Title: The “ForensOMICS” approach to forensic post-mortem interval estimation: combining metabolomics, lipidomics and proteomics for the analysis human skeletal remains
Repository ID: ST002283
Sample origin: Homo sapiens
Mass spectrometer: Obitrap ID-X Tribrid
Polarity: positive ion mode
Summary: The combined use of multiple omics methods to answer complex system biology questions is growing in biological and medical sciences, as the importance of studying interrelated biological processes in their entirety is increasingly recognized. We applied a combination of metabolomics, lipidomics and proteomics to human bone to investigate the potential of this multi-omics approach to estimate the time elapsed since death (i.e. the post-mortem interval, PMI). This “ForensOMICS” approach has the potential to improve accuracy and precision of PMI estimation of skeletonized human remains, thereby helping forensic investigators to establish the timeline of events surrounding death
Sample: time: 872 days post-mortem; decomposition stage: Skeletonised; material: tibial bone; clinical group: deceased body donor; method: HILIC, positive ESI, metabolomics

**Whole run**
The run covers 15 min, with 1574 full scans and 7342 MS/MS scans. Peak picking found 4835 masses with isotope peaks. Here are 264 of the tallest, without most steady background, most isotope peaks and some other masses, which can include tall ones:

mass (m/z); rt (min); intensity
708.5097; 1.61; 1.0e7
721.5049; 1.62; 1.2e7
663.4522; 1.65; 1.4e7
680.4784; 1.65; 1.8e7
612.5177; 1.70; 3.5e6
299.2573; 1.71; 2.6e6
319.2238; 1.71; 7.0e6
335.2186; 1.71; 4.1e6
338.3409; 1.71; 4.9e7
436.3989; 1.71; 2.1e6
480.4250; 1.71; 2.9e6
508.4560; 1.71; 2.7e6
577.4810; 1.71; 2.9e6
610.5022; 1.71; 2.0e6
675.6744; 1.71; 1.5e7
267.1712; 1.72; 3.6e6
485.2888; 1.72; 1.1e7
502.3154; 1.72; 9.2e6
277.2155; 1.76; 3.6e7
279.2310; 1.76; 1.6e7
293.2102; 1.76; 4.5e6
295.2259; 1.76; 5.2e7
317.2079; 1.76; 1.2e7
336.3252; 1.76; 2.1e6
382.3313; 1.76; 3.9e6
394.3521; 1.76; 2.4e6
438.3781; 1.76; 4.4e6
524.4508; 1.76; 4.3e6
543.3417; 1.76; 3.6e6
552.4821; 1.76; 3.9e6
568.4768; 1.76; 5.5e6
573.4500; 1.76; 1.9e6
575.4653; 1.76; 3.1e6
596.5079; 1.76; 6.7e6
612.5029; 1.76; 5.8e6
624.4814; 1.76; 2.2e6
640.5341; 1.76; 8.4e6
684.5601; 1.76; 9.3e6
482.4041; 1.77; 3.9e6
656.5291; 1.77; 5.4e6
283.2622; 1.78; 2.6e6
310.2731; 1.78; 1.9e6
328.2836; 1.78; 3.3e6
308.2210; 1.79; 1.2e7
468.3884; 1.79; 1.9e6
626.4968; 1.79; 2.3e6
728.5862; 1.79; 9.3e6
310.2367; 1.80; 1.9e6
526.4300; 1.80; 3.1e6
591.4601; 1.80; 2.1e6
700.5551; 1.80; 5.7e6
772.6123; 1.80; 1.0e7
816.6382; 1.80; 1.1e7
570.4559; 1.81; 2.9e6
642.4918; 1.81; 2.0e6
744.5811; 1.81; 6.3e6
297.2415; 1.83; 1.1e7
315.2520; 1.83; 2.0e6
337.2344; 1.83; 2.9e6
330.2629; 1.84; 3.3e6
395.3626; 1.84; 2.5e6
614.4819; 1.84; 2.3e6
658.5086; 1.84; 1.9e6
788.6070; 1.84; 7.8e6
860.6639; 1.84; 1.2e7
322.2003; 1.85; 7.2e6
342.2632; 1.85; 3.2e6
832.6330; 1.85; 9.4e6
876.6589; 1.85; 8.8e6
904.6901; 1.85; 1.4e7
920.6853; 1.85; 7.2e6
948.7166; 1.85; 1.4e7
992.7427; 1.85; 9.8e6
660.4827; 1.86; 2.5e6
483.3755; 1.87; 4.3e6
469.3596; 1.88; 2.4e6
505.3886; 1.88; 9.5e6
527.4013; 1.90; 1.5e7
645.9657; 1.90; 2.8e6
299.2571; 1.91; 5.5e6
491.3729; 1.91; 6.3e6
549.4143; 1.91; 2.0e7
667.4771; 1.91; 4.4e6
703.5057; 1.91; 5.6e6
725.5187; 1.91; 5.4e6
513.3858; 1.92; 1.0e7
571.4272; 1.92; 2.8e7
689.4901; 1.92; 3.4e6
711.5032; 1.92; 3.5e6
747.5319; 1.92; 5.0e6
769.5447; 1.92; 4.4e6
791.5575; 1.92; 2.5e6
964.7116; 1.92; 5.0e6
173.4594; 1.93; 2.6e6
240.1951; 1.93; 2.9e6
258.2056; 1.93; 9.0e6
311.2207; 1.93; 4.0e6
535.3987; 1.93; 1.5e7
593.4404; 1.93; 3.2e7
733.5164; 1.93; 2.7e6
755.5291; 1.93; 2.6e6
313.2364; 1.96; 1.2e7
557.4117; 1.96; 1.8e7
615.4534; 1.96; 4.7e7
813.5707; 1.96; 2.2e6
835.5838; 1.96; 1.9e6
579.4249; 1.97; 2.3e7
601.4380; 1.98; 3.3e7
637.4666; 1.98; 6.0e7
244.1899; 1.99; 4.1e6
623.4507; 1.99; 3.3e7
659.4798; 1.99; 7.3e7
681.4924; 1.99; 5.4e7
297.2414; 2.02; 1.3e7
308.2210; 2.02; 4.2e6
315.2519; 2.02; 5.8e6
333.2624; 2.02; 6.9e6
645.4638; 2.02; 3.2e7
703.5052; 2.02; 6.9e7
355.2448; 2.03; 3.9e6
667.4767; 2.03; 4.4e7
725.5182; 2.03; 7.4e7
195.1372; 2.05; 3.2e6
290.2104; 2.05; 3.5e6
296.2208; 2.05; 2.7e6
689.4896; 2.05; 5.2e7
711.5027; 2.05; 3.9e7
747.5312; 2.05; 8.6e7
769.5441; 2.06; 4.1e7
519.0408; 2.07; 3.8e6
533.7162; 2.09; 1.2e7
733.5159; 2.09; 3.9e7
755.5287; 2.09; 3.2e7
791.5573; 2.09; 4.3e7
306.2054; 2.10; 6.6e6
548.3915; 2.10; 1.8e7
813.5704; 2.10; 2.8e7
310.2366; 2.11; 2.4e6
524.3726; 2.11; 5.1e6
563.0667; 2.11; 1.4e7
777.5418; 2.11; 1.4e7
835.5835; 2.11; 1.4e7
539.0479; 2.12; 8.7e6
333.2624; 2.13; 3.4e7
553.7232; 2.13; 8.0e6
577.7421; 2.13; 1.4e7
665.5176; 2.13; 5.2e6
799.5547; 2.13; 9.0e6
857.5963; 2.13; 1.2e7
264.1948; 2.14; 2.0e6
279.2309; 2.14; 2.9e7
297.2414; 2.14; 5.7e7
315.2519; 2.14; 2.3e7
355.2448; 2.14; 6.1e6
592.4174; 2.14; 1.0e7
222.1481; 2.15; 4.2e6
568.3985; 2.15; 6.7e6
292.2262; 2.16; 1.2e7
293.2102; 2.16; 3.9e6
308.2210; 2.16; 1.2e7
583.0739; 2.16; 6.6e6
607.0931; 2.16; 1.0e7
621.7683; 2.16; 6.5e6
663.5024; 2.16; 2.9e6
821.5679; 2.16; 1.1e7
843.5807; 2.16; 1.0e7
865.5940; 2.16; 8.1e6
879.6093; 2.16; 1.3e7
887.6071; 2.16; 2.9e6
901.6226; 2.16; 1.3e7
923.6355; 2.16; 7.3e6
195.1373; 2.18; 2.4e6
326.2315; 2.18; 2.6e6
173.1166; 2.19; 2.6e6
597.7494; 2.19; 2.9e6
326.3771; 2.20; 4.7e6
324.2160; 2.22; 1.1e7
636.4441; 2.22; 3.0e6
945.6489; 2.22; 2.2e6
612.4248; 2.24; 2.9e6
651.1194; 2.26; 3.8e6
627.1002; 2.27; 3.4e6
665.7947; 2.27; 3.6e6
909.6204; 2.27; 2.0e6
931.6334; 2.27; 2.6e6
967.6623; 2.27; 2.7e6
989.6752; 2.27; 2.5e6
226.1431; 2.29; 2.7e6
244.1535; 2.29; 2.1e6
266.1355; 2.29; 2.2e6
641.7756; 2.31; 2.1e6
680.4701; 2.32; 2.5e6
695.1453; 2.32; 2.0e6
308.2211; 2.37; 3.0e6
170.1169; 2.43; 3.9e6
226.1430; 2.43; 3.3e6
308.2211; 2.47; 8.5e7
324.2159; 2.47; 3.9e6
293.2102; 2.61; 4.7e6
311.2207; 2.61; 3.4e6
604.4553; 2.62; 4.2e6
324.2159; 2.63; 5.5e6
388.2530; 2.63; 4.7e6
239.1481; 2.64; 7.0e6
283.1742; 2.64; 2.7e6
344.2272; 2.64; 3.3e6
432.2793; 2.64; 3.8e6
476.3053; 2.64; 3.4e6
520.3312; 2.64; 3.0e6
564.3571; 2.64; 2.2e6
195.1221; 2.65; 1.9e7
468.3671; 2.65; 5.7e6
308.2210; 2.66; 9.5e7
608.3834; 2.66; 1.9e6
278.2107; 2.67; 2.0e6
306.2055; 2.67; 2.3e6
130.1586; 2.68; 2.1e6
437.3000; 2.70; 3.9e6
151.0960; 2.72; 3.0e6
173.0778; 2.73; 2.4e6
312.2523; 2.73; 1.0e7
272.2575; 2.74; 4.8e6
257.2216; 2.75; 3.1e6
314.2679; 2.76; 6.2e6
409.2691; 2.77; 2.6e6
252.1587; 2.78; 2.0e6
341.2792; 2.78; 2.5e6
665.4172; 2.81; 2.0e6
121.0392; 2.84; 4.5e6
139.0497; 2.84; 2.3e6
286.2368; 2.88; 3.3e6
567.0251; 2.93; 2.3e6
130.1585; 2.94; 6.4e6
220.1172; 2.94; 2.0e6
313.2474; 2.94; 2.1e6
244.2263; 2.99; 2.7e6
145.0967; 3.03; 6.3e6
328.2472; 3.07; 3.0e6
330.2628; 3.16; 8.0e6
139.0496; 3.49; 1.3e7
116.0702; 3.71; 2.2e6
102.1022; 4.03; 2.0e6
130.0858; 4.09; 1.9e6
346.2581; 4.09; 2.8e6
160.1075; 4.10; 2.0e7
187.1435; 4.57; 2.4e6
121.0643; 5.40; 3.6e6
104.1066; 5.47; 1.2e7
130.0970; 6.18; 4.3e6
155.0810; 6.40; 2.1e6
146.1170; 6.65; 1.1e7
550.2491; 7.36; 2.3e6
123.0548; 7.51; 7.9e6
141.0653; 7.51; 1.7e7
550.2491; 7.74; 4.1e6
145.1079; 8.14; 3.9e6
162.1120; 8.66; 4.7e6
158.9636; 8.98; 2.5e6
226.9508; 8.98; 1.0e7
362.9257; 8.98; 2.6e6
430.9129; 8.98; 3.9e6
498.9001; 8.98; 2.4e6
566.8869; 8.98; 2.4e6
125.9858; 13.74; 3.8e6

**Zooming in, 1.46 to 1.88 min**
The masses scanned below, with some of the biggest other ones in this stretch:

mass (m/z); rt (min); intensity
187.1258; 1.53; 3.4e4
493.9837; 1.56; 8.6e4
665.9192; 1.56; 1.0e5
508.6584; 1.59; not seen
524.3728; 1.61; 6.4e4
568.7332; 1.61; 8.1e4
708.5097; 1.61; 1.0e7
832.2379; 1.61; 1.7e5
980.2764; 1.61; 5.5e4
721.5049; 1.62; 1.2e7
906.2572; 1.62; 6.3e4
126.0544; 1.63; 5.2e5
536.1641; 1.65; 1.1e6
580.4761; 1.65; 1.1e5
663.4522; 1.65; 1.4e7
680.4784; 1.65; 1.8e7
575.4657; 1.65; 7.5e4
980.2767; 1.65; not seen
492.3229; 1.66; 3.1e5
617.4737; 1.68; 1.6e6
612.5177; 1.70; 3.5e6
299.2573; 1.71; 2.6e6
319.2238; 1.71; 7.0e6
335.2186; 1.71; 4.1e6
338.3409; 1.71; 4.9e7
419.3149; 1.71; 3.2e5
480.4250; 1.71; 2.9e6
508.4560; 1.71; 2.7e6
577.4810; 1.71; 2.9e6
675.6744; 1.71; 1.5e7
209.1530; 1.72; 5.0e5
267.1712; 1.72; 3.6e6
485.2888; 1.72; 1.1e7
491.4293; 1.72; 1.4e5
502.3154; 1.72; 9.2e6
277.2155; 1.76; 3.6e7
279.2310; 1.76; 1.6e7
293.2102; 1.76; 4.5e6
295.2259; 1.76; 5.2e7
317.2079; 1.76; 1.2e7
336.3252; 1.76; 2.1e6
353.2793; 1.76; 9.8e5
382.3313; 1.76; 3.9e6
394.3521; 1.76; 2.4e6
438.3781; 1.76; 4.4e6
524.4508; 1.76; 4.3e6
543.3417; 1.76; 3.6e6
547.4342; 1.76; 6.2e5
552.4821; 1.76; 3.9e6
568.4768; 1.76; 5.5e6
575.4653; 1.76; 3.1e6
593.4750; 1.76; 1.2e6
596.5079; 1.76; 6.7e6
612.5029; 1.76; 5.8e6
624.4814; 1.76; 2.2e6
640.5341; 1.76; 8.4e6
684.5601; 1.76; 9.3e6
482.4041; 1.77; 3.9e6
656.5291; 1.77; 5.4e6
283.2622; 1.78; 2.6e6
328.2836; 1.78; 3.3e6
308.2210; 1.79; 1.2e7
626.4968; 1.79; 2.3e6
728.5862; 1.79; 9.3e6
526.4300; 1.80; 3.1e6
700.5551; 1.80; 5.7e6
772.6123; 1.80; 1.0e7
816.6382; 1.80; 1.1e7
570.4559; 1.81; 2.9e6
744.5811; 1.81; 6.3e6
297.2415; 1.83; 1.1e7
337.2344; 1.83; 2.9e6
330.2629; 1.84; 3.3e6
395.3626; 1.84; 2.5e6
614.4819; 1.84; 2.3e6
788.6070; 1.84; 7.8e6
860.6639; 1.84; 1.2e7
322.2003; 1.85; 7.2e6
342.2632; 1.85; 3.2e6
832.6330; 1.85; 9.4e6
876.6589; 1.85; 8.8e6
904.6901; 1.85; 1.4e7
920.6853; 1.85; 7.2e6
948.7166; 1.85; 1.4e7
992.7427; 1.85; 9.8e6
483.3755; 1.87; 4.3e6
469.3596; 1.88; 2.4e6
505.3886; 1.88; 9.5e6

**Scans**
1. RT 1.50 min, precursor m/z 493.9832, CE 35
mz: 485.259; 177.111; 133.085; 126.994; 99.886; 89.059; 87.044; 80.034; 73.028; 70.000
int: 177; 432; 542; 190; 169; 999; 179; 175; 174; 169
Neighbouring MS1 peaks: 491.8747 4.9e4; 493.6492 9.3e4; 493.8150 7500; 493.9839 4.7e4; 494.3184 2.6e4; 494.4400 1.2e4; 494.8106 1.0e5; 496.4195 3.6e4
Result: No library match. No confident formula. The spectrum may be mixed.

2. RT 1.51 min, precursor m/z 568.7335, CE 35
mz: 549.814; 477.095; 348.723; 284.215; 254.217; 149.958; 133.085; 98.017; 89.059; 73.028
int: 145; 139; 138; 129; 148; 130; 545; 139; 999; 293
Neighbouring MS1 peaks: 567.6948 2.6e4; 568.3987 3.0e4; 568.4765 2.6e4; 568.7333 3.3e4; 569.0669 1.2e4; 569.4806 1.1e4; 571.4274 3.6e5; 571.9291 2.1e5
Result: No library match. No confident formula. The spectrum may be mixed.

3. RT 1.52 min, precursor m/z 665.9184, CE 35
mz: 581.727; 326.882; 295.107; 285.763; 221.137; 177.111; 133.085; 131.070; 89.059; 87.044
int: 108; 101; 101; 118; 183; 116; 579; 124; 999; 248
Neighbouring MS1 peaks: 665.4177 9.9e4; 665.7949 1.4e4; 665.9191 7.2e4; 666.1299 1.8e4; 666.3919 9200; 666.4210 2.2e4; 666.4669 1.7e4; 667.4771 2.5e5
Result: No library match. No confident formula. The spectrum may be mixed.

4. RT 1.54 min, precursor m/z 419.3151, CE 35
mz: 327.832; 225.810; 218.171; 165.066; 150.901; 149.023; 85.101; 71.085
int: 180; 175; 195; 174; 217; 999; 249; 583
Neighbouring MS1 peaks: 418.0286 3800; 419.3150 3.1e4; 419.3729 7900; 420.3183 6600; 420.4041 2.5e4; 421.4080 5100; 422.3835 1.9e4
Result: Likely Diisononyl phthalate, CC(C)CCCCCCOC(=O)c1ccccc1C(=O)OCCCCCCC(C)C or a close isomer (C26H42O4, [M+H]+).
Chance of each structure for C26H42O4 [M+H]+: 0.32 Diisononyl phthalate, CC(C)CCCCCCOC(=O)c1ccccc1C(=O)OCCCCCCC(C)C; 0.09 Bis(3,5,5-trimethylhexyl) phthalate, CC(CCOC(=O)c1ccccc1C(=O)OCCC(C)CC(C)(C)C)CC(C)(C)C; 0.05 bis(2,4-dimethylheptyl) benzene-1,2-dicarboxylate, CCCC(C)CC(C)COC(=O)c1ccccc1C(=O)OCC(C)CC(C)CCC; 0.04 Dinonyl phthalate, CCCCCCCCCOC(=O)c1ccccc1C(=O)OCCCCCCCCC; 0.50 not listed
Peak formulas, by exact mass: 71.085 C5H11+; 85.101 C6H13+; 149.023 C8H5O3+

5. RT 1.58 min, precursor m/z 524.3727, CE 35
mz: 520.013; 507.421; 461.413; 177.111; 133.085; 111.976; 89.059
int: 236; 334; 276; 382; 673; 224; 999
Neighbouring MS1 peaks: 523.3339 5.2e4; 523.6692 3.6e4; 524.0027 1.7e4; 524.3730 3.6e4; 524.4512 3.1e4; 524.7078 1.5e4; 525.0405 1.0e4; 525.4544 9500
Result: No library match. No confident formula. The spectrum may be mixed.

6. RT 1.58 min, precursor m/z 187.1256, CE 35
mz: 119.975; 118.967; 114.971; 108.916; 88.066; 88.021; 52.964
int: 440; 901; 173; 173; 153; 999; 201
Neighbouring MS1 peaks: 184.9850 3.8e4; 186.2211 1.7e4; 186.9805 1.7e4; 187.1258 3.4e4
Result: Composition C9H19N2S+; not identified further. This scan alone may not settle the call. Some main peaks are unassigned, so the spectrum may be mixed.

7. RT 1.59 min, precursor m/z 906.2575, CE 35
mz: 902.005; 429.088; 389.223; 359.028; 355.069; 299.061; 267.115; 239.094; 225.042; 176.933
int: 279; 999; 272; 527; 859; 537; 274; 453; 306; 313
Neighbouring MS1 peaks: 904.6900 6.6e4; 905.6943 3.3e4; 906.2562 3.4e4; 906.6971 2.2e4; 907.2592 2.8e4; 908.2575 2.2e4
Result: Reads as siloxane background ion. This scan alone may not settle the call. The spectrum may be mixed.

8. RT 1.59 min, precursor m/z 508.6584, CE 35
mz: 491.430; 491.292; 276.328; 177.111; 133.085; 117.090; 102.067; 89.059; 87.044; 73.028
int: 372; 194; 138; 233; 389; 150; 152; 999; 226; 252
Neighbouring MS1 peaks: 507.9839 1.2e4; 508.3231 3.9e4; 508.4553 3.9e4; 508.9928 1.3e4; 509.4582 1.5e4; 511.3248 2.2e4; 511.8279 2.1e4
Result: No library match. No confident formula.

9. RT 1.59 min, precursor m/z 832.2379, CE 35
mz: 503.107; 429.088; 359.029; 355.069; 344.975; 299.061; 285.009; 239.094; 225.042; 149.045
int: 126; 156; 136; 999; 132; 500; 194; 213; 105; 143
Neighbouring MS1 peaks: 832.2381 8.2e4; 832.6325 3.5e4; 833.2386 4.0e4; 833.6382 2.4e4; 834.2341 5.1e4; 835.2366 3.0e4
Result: Reads as siloxane background ion.

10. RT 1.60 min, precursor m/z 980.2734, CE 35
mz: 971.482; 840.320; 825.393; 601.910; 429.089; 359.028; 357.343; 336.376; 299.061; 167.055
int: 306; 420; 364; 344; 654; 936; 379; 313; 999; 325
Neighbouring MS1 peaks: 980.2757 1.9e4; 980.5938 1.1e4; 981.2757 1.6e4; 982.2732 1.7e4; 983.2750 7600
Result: Reads as siloxane background ion. This scan alone may not settle the call.

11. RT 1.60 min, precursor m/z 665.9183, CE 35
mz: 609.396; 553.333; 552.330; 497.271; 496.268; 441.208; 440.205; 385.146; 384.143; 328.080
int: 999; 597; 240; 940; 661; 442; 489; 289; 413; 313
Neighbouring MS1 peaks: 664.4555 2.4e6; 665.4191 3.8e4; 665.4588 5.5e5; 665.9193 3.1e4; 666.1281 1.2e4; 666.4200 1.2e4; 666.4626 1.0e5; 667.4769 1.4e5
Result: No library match. No confident formula. The spectrum may be mixed.

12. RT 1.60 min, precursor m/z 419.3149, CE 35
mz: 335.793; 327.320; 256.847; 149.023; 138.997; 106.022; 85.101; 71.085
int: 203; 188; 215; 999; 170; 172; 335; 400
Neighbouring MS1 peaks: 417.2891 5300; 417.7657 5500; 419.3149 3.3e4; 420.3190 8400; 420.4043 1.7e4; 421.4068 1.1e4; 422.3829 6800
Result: Likely Diisononyl phthalate, CC(C)CCCCCCOC(=O)c1ccccc1C(=O)OCCCCCCC(C)C or a close isomer (C26H42O4, [M+H]+). Likely class: Benzene and substituted derivatives.
Chance of each structure for C26H42O4 [M+H]+: 0.32 Diisononyl phthalate, CC(C)CCCCCCOC(=O)c1ccccc1C(=O)OCCCCCCC(C)C; 0.09 Bis(3,5,5-trimethylhexyl) phthalate, CC(CCOC(=O)c1ccccc1C(=O)OCCC(C)CC(C)(C)C)CC(C)(C)C; 0.05 bis(2,4-dimethylheptyl) benzene-1,2-dicarboxylate, CCCC(C)CC(C)COC(=O)c1ccccc1C(=O)OCC(C)CC(C)CCC; 0.04 Dinonyl phthalate, CCCCCCCCCOC(=O)c1ccccc1C(=O)OCCCCCCCCC; 0.50 not listed
Peak formulas, by exact mass: 71.085 C5H11+; 85.101 C6H13+; 149.023 C8H5O3+

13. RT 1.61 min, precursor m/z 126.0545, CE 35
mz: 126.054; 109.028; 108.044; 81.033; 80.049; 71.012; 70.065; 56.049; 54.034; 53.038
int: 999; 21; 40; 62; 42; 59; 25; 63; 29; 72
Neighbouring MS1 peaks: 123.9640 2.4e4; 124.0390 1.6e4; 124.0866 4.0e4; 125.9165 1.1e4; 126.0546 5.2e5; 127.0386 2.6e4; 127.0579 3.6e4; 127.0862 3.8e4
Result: Likely formula C6H7NO2 ([M+H]+, ion C6H8NO2+).
Chance of each structure for C6H7NO2 [M+H]+: 0.06 2-methyl-4H-1,4-oxazepin-5-one, CC1=CNC(=O)C=CO1; 0.04 Cc1occc(=O)c1N (in silico); 0.03 Cc1c(N)occc1=O (in silico); 0.87 not listed
Peak formulas, by exact mass: 53.038 C4H5+ (C2H3NO2 lost); 54.034 C3H4N+ (C3H4O2 lost); 56.049 C3H6N+ (C3H2O2 lost); 70.065 C4H8N+ (C2O2 lost); 71.012 C3H3O2+ (C3H5N lost); 80.049 C5H6N+ (CH2O2 lost); 81.033 C5H5O+ (CH3NO lost); 108.044 C6H6NO+ (H2O lost); 109.028 C6H5O2+ (NH3 lost); 126.054 C6H8NO2+ (precursor)

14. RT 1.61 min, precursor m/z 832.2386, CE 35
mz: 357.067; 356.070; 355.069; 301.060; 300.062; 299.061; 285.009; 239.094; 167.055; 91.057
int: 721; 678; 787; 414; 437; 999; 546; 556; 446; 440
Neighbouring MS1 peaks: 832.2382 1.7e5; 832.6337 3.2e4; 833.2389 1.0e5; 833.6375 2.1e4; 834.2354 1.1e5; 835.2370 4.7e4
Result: Reads as siloxane background ion. This scan alone may not settle the call.

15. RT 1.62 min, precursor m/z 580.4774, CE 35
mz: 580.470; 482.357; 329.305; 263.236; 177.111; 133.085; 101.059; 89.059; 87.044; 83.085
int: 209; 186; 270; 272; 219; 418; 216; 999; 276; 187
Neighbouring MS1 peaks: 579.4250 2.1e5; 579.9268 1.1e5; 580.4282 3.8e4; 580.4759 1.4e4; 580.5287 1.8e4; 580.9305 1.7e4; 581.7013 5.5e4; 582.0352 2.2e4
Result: Ion formula probably C31H66NO8+. This scan alone may not settle the call. The spectrum may be mixed.
Peak formulas, by exact mass: 83.085 C6H11+; 87.044 C4H7O2+; 101.059 C5H9O2+; 263.236 C18H31O+; 580.470 C31H66NO8+ (precursor)

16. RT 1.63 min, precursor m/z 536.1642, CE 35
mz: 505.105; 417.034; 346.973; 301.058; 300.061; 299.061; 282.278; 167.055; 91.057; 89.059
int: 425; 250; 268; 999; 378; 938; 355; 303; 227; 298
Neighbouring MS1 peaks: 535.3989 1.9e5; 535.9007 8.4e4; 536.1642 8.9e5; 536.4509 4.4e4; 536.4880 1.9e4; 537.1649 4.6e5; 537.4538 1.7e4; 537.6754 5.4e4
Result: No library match. No confident formula.

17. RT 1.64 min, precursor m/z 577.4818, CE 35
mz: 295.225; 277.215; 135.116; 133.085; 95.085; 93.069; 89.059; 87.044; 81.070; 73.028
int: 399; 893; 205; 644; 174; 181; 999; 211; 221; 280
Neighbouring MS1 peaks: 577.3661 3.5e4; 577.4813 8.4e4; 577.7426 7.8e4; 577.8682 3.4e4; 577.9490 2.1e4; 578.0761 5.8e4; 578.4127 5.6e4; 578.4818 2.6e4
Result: Ion formula probably C36H65O5+. This scan alone may not settle the call. The spectrum may be mixed.
Peak formulas, by exact mass: 73.028 C3H5O2+; 81.070 C6H9+; 87.044 C4H7O2+; 93.069 C7H9+; 95.085 C7H11+; 135.116 C10H15+; 277.215 C18H29O2+; 295.225 C18H31O3+

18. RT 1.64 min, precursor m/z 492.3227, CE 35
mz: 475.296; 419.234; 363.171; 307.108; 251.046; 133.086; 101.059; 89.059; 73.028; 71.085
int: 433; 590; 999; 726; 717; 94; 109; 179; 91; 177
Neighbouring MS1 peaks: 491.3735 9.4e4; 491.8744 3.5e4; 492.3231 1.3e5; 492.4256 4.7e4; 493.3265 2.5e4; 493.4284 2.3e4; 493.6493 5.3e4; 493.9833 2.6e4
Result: Likely bis(2,4-ditert-butylphenyl) hydrogen phosphate, CC(C)(C)c1ccc(OP(=O)(O)Oc2ccc(C(C)(C)C)cc2C(C)(C)C)c(C(C)(C)C)c1 (C28H43O4P, [M+NH4]+).
Chance of each structure for C28H43O4P [M+NH4]+: 0.70 bis(2,4-ditert-butylphenyl) hydrogen phosphate, CC(C)(C)c1ccc(OP(=O)(O)Oc2ccc(C(C)(C)C)cc2C(C)(C)C)c(C(C)(C)C)c1; 0.30 not listed
Peak formulas, by exact mass: 71.085 C5H11+; 251.046 C12H12O4P+; 307.108 C16H20O4P+; 363.171 C20H28O4P+; 475.296 C28H44O4P+ (NH3 lost)

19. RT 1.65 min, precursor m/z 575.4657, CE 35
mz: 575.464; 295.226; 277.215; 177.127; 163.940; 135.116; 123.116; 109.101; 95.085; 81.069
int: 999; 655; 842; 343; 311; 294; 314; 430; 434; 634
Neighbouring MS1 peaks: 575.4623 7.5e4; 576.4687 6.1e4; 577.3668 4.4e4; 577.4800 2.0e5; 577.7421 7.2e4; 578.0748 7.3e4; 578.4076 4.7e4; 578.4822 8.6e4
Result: Ion formula probably C36H63O5+. This scan alone may not settle the call.
Peak formulas, by exact mass: 81.069 C6H9+; 95.085 C7H11+; 109.101 C8H13+; 123.116 C9H15+; 135.116 C10H15+; 177.127 C12H17O+; 277.215 C18H29O2+; 295.226 C18H31O3+; 575.464 C36H63O5+ (precursor)

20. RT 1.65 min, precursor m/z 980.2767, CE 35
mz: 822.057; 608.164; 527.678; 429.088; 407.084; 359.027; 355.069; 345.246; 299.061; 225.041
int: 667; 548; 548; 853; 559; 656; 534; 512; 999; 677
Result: Reads as siloxane background ion. This scan alone may not settle the call.

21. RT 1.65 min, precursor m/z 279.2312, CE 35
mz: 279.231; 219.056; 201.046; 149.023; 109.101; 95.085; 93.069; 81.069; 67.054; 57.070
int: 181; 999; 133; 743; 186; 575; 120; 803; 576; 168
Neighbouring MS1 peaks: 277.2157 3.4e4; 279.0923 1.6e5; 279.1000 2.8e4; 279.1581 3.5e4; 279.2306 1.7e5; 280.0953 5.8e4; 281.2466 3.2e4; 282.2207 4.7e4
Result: Composition C18H31O2+; not identified further. Possibly formed in the source. The spectrum may be mixed.
Peak formulas, by exact mass: 57.070 C4H9+; 67.054 C5H7+; 81.069 C6H9+; 93.069 C7H9+; 95.085 C7H11+; 109.101 C8H13+; 279.231 C18H31O2+ (precursor)

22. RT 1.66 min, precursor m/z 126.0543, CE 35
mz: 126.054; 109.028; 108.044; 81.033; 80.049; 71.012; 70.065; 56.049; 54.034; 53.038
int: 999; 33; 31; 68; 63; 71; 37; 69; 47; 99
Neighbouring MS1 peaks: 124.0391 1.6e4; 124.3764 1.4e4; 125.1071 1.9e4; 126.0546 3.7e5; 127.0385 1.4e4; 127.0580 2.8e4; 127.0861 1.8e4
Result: Likely formula C6H7NO2 ([M+H]+, ion C6H8NO2+).
Chance of each structure for C6H7NO2 [M+H]+: 0.06 2-methyl-4H-1,4-oxazepin-5-one, CC1=CNC(=O)C=CO1; 0.04 Cc1occc(=O)c1N (in silico); 0.03 Cc1c(N)occc1=O (in silico); 0.87 not listed
Peak formulas, by exact mass: 53.038 C4H5+ (C2H3NO2 lost); 54.034 C3H4N+ (C3H4O2 lost); 56.049 C3H6N+ (C3H2O2 lost); 70.065 C4H8N+ (C2O2 lost); 71.012 C3H3O2+ (C3H5N lost); 80.049 C5H6N+ (CH2O2 lost); 81.033 C5H5O+ (CH3NO lost); 108.044 C6H6NO+ (H2O lost); 109.028 C6H5O2+ (NH3 lost); 126.054 C6H8NO2+ (precursor)

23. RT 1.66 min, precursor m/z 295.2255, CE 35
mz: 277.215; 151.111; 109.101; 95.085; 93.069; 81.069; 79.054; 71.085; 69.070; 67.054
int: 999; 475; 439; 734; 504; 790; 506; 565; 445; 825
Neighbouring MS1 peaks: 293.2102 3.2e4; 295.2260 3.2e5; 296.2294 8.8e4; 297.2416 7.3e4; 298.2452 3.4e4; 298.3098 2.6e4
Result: Composition C18H31O3+; not identified further.
Peak formulas, by exact mass: 67.054 C5H7+; 69.070 C5H9+; 71.085 C5H11+; 79.054 C6H7+; 81.069 C6H9+; 93.069 C7H9+; 95.085 C7H11+; 109.101 C8H13+; 151.111 C10H15O+; 277.215 C18H29O2+ (H2O lost)

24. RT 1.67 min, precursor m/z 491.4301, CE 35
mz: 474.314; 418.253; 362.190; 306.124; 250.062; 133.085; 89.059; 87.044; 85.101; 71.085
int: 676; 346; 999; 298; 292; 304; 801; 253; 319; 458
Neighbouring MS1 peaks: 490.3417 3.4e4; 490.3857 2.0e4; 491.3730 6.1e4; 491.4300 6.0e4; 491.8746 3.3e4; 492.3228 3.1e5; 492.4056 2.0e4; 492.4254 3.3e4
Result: Ion formula probably C28H59O6+. The spectrum may be mixed.

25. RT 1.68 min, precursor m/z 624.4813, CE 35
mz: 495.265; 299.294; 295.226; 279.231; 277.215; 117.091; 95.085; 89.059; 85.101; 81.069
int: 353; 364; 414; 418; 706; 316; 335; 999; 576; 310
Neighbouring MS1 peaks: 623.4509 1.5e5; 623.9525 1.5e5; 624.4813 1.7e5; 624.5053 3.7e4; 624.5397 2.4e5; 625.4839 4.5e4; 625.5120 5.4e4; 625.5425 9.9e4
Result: Likely formula C36H62O7 ([M+NH4]+, ion C36H66NO7+). This scan alone may not settle the call. The spectrum may be mixed.
Peak formulas, by exact mass: 81.069 C6H9+; 85.101 C6H13+; 95.085 C7H11+; 117.091 C6H13O2+; 277.215 C18H29O2+; 279.231 C18H31O2+; 295.226 C18H31O3+; 299.294 C19H39O2+

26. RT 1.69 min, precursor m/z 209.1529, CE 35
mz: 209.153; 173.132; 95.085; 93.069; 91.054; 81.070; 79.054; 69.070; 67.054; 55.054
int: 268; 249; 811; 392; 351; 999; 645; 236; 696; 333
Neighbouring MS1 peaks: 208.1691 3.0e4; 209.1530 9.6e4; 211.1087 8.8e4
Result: Composition C13H21O2+; not identified further.
Peak formulas, by exact mass: 55.054 C4H7+; 67.054 C5H7+; 69.070 C5H9+; 79.054 C6H7+; 81.070 C6H9+; 91.054 C7H7+; 93.069 C7H9+; 95.085 C7H11+; 173.132 C13H17+ (2 H2O lost); 209.153 C13H21O2+ (precursor)

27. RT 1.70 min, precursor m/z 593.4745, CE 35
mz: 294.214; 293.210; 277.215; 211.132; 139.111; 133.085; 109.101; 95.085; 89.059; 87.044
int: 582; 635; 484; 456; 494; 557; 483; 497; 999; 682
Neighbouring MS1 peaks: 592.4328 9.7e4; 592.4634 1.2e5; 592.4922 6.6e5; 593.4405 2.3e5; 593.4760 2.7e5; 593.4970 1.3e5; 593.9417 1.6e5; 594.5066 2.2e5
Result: Ion formula probably C36H65O6+. The spectrum may be mixed.
Peak formulas, by exact mass: 87.044 C4H7O2+; 95.085 C7H11+; 109.101 C8H13+; 139.111 C9H15O+; 211.132 C12H19O3+; 277.215 C18H29O2+; 293.210 C18H29O3+

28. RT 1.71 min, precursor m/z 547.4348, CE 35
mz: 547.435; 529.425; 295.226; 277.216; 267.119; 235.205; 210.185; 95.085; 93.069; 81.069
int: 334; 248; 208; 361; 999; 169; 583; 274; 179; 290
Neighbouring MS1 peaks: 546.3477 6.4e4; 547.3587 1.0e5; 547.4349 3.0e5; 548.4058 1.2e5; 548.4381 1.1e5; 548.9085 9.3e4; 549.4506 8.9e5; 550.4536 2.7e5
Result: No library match. No confident formula.

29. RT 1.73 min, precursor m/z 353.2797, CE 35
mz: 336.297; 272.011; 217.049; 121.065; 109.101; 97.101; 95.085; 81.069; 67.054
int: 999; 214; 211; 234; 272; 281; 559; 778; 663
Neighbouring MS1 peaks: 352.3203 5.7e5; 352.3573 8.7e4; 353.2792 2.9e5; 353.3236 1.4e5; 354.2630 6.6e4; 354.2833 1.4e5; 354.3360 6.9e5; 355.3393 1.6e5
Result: Ion formula probably C20H37N2O3+. This scan alone may not settle the call.
Peak formulas, by exact mass: 67.054 C5H7+; 81.069 C6H9+; 95.085 C7H11+; 97.101 C7H13+; 109.101 C8H13+; 121.065 C8H9O+

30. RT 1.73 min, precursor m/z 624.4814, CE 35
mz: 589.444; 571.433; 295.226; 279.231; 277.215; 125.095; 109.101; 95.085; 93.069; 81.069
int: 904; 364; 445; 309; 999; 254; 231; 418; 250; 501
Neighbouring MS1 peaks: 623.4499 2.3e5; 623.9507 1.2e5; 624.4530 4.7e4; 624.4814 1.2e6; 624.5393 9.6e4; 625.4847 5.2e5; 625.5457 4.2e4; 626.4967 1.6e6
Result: Likely formula C36H62O7 ([M+NH4]+, ion C36H66NO7+).
Peak formulas, by exact mass: 81.069 C6H9+; 93.069 C7H9+; 95.085 C7H11+; 109.101 C8H13+; 125.095 C8H13O+; 277.215 C18H29O2+; 279.231 C18H31O2+; 295.226 C18H31O3+; 571.433 C36H59O5+ (2 H2O + NH3 lost); 589.444 C36H61O6+ (H2O + NH3 lost)

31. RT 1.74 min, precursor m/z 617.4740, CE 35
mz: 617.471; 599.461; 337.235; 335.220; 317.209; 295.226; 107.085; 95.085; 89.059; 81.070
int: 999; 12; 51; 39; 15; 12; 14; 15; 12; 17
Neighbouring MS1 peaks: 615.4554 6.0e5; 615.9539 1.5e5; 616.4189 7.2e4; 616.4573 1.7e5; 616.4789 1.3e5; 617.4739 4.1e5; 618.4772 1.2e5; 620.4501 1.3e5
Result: Likely formula C36H66O6 ([M+Na]+, ion C36H66NaO6+). Another ion of the same compound would help confirm this.
Peak formulas, by exact mass: 81.070 C6H9+; 95.085 C7H11+; 107.085 C8H11+; 295.226 C18H31O3+; 317.209 C20H29O3+; 335.220 C20H31O4+; 337.235 C20H33O4+; 599.461 C36H64NaO5+ (H2O lost); 617.471 C36H66NaO6+ (precursor)

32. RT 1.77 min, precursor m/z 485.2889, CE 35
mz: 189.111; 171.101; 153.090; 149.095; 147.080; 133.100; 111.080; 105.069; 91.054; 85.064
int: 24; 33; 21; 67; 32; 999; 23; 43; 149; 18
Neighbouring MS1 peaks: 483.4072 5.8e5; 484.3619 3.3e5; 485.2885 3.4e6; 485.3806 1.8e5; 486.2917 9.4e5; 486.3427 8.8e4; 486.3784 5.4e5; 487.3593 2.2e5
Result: C29H40O6, [M+H]+: CCCc1ccc(C2OC(C(O)CO)C3OC(c4ccc(CCC)cc4)OC(CCC)C3O2)cc1 or an isomer (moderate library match).
Peak formulas, by exact mass: 91.054 C7H7+; 105.069 C8H9+; 111.080 C7H11O+; 133.100 C10H13+; 147.080 C10H11O+; 149.095 C10H13O+; 153.090 C9H13O2+

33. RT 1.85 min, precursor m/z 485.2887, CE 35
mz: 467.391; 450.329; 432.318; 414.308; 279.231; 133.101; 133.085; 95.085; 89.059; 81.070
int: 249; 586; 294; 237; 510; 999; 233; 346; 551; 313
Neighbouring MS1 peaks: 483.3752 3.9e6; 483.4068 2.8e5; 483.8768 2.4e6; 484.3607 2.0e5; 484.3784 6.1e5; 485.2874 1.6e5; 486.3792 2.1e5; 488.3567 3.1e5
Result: [M+H]+ of C29H40O6; best candidate, uncertain: CCCc1ccc(C2OC(C(O)CO)C3OC(c4ccc(CCC)cc4)OC(CCC)C3O2)cc1. This scan alone may not settle the call.
Chance of each structure for C29H40O6 [M+H]+: 0.61 CCCc1ccc(C2OC(C(O)CO)C3OC(c4ccc(CCC)cc4)OC(CCC)C3O2)cc1; 0.39 not listed
Peak formulas, by exact mass: 81.070 C6H9+; 95.085 C7H11+; 133.101 C10H13+; 279.231 C18H31O2+

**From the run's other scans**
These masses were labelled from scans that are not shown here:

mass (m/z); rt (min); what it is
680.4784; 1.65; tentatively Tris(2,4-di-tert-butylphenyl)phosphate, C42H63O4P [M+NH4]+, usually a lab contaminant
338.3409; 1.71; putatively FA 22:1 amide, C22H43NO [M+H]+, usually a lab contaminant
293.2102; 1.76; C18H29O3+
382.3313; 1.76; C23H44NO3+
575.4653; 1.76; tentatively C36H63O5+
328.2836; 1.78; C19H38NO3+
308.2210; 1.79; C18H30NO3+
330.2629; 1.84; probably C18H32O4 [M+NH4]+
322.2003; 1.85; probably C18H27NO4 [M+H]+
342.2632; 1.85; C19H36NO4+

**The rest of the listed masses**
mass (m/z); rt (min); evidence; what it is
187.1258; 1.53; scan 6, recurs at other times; probably C9H19N2S+ (the spectrum may be mixed) (perhaps background, or a peak's tail)
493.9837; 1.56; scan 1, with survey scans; probably an isotope peak of 493.6492
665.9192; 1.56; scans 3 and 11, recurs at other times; not assigned (perhaps background, or a peak's tail)
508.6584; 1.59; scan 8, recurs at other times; not assigned (perhaps background, or a peak's tail)
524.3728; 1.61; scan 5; not assigned
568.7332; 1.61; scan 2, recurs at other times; not assigned (perhaps background, or a peak's tail)
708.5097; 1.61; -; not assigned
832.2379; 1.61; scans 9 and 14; probably a siloxane background ion
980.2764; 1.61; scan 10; probably a siloxane background ion
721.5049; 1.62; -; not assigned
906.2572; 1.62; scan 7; probably a siloxane background ion
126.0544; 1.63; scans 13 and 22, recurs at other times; probably C6H7NO2 [M+H]+ (perhaps background, or a peak's tail)
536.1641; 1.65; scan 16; not assigned
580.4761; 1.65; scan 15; tentatively C31H66NO8+ (the spectrum may be mixed)
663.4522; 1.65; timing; probably [M+H]+ of the molecule that gives 680.4784 (tentatively Tris(2,4-di-tert-butylphenyl)phosphate), usually a lab contaminant
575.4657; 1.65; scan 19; tentatively C36H63O5+
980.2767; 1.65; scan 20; probably a siloxane background ion (not in the survey scan, so doubtful)
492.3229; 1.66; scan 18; likely bis(2,4-ditert-butylphenyl) hydrogen phosphate, C28H43O4P [M+NH4]+, usually a lab contaminant
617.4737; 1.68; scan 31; probably C36H66O6 [M+Na]+
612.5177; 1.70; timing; probably [M+NH4]+ of the molecule that gives 617.4737 (C36H66O6)
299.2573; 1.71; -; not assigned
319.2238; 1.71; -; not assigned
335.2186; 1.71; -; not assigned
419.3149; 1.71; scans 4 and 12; likely Diisononyl phthalate or an isomer, C26H42O4 [M+H]+, usually a lab contaminant
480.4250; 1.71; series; likely an ethoxylated polymer, one of a series with steps of C2H4O
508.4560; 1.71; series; likely an ethoxylated polymer, one of a series with steps of C2H4O
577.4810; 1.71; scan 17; tentatively C36H65O5+ (the spectrum may be mixed)
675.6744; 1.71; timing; probably [2M+H]+ of the molecule that gives 338.3409 (putatively FA 22:1 amide), usually a lab contaminant
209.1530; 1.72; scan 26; C13H21O2+
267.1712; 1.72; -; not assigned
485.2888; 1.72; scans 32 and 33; tentatively CCCc1ccc(C2OC(C(O)CO)C3OC(c4ccc(CCC)cc4)OC(CCC)C3O2)cc1 or an isomer, C29H40O6 [M+H]+
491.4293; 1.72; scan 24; tentatively C28H59O6+ (the spectrum may be mixed)
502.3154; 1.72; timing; probably [M+NH4]+ of the molecule that gives 485.2888 (C29H40O6)
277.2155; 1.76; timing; probably [M+H-H2O]+ of the molecule that gives 295.2259 (C18H30O3)
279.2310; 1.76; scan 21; C18H31O2+ (the spectrum may be mixed)
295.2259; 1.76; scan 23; C18H31O3+, which with 317.2079 and 277.2155 fits [M+H]+ of C18H30O3
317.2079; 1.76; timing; probably [M+Na]+ of the molecule that gives 295.2259 (C18H30O3)
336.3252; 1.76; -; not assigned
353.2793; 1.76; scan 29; tentatively C20H37N2O3+
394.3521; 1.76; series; likely an ethoxylated polymer, one of a series with steps of C2H4O
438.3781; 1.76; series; likely an ethoxylated polymer, one of a series with steps of C2H4O
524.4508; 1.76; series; likely an ethoxylated polymer, one of a series with steps of C2H4O
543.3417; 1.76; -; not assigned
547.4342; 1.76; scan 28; not assigned
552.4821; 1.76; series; likely an ethoxylated polymer, one of a series with steps of C2H4O
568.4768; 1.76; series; likely an ethoxylated polymer, one of a series with steps of C2H4O
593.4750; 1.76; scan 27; tentatively C36H65O6+ (the spectrum may be mixed)
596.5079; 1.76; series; likely an ethoxylated polymer, one of a series with steps of C2H4O
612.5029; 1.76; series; likely an ethoxylated polymer, one of a series with steps of C2H4O
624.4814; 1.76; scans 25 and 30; probably C36H62O7 [M+NH4]+ (the spectrum may be mixed)
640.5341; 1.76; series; likely an ethoxylated polymer, one of a series with steps of C2H4O
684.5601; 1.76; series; likely an ethoxylated polymer, one of a series with steps of C2H4O
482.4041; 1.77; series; likely an ethoxylated polymer, one of a series with steps of C2H4O
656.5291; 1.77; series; likely an ethoxylated polymer, one of a series with steps of C2H4O
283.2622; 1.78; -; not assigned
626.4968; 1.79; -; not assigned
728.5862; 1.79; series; likely an ethoxylated polymer, one of a series with steps of C2H4O
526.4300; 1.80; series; likely an ethoxylated polymer, one of a series with steps of C2H4O
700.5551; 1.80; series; likely an ethoxylated polymer, one of a series with steps of C2H4O
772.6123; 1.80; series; likely an ethoxylated polymer, one of a series with steps of C2H4O
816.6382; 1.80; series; likely an ethoxylated polymer, one of a series with steps of C2H4O
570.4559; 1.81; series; likely an ethoxylated polymer, one of a series with steps of C2H4O
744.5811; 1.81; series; likely an ethoxylated polymer, one of a series with steps of C2H4O
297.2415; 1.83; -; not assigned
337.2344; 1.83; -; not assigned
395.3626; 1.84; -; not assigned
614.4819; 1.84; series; likely an ethoxylated polymer, one of a series with steps of C2H4O
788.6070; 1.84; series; likely an ethoxylated polymer, one of a series with steps of C2H4O
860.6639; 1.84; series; likely an ethoxylated polymer, one of a series with steps of C2H4O
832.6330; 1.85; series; likely an ethoxylated polymer, one of a series with steps of C2H4O
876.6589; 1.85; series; likely an ethoxylated polymer, one of a series with steps of C2H4O
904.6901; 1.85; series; likely an ethoxylated polymer, one of a series with steps of C2H4O
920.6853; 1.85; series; likely an ethoxylated polymer, one of a series with steps of C2H4O
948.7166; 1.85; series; likely an ethoxylated polymer, one of a series with steps of C2H4O
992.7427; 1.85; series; likely an ethoxylated polymer, one of a series with steps of C2H4O
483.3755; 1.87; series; likely an ethoxylated polymer, one of a series with steps of C2H4O
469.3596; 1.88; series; likely an ethoxylated polymer, one of a series with steps of C2H4O
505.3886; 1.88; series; likely an ethoxylated polymer, one of a series with steps of C2H4O

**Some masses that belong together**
- At 1.65 min, 2 masses probably come from one molecule, tentatively Tris(2,4-di-tert-butylphenyl)phosphate (C42H63O4P), usually a lab contaminant: 680.4784 [M+NH4]+ and 663.4522 [M+H]+.
- At 1.68 min, 2 masses probably come from one molecule, C36H66O6: 617.4737 [M+Na]+ and 612.5177 [M+NH4]+.
- At 1.71 min, 2 masses probably come from one molecule, putatively FA 22:1 amide (C22H43NO), usually a lab contaminant: 338.3409 [M+H]+ and 675.6744 [2M+H]+.
- At 1.72 min, 2 masses probably come from one molecule, tentatively CCCc1ccc(C2OC(C(O)CO)C3OC(c4ccc(CCC)cc4)OC(CCC)C3O2)cc1 or an isomer (C29H40O6): 485.2888 [M+H]+ and 502.3154 [M+NH4]+.
- At 1.76 min, 3 masses probably come from one molecule, C18H30O3: 295.2259 [M+H]+, 317.2079 [M+Na]+ and 277.2155 [M+H-H2O]+.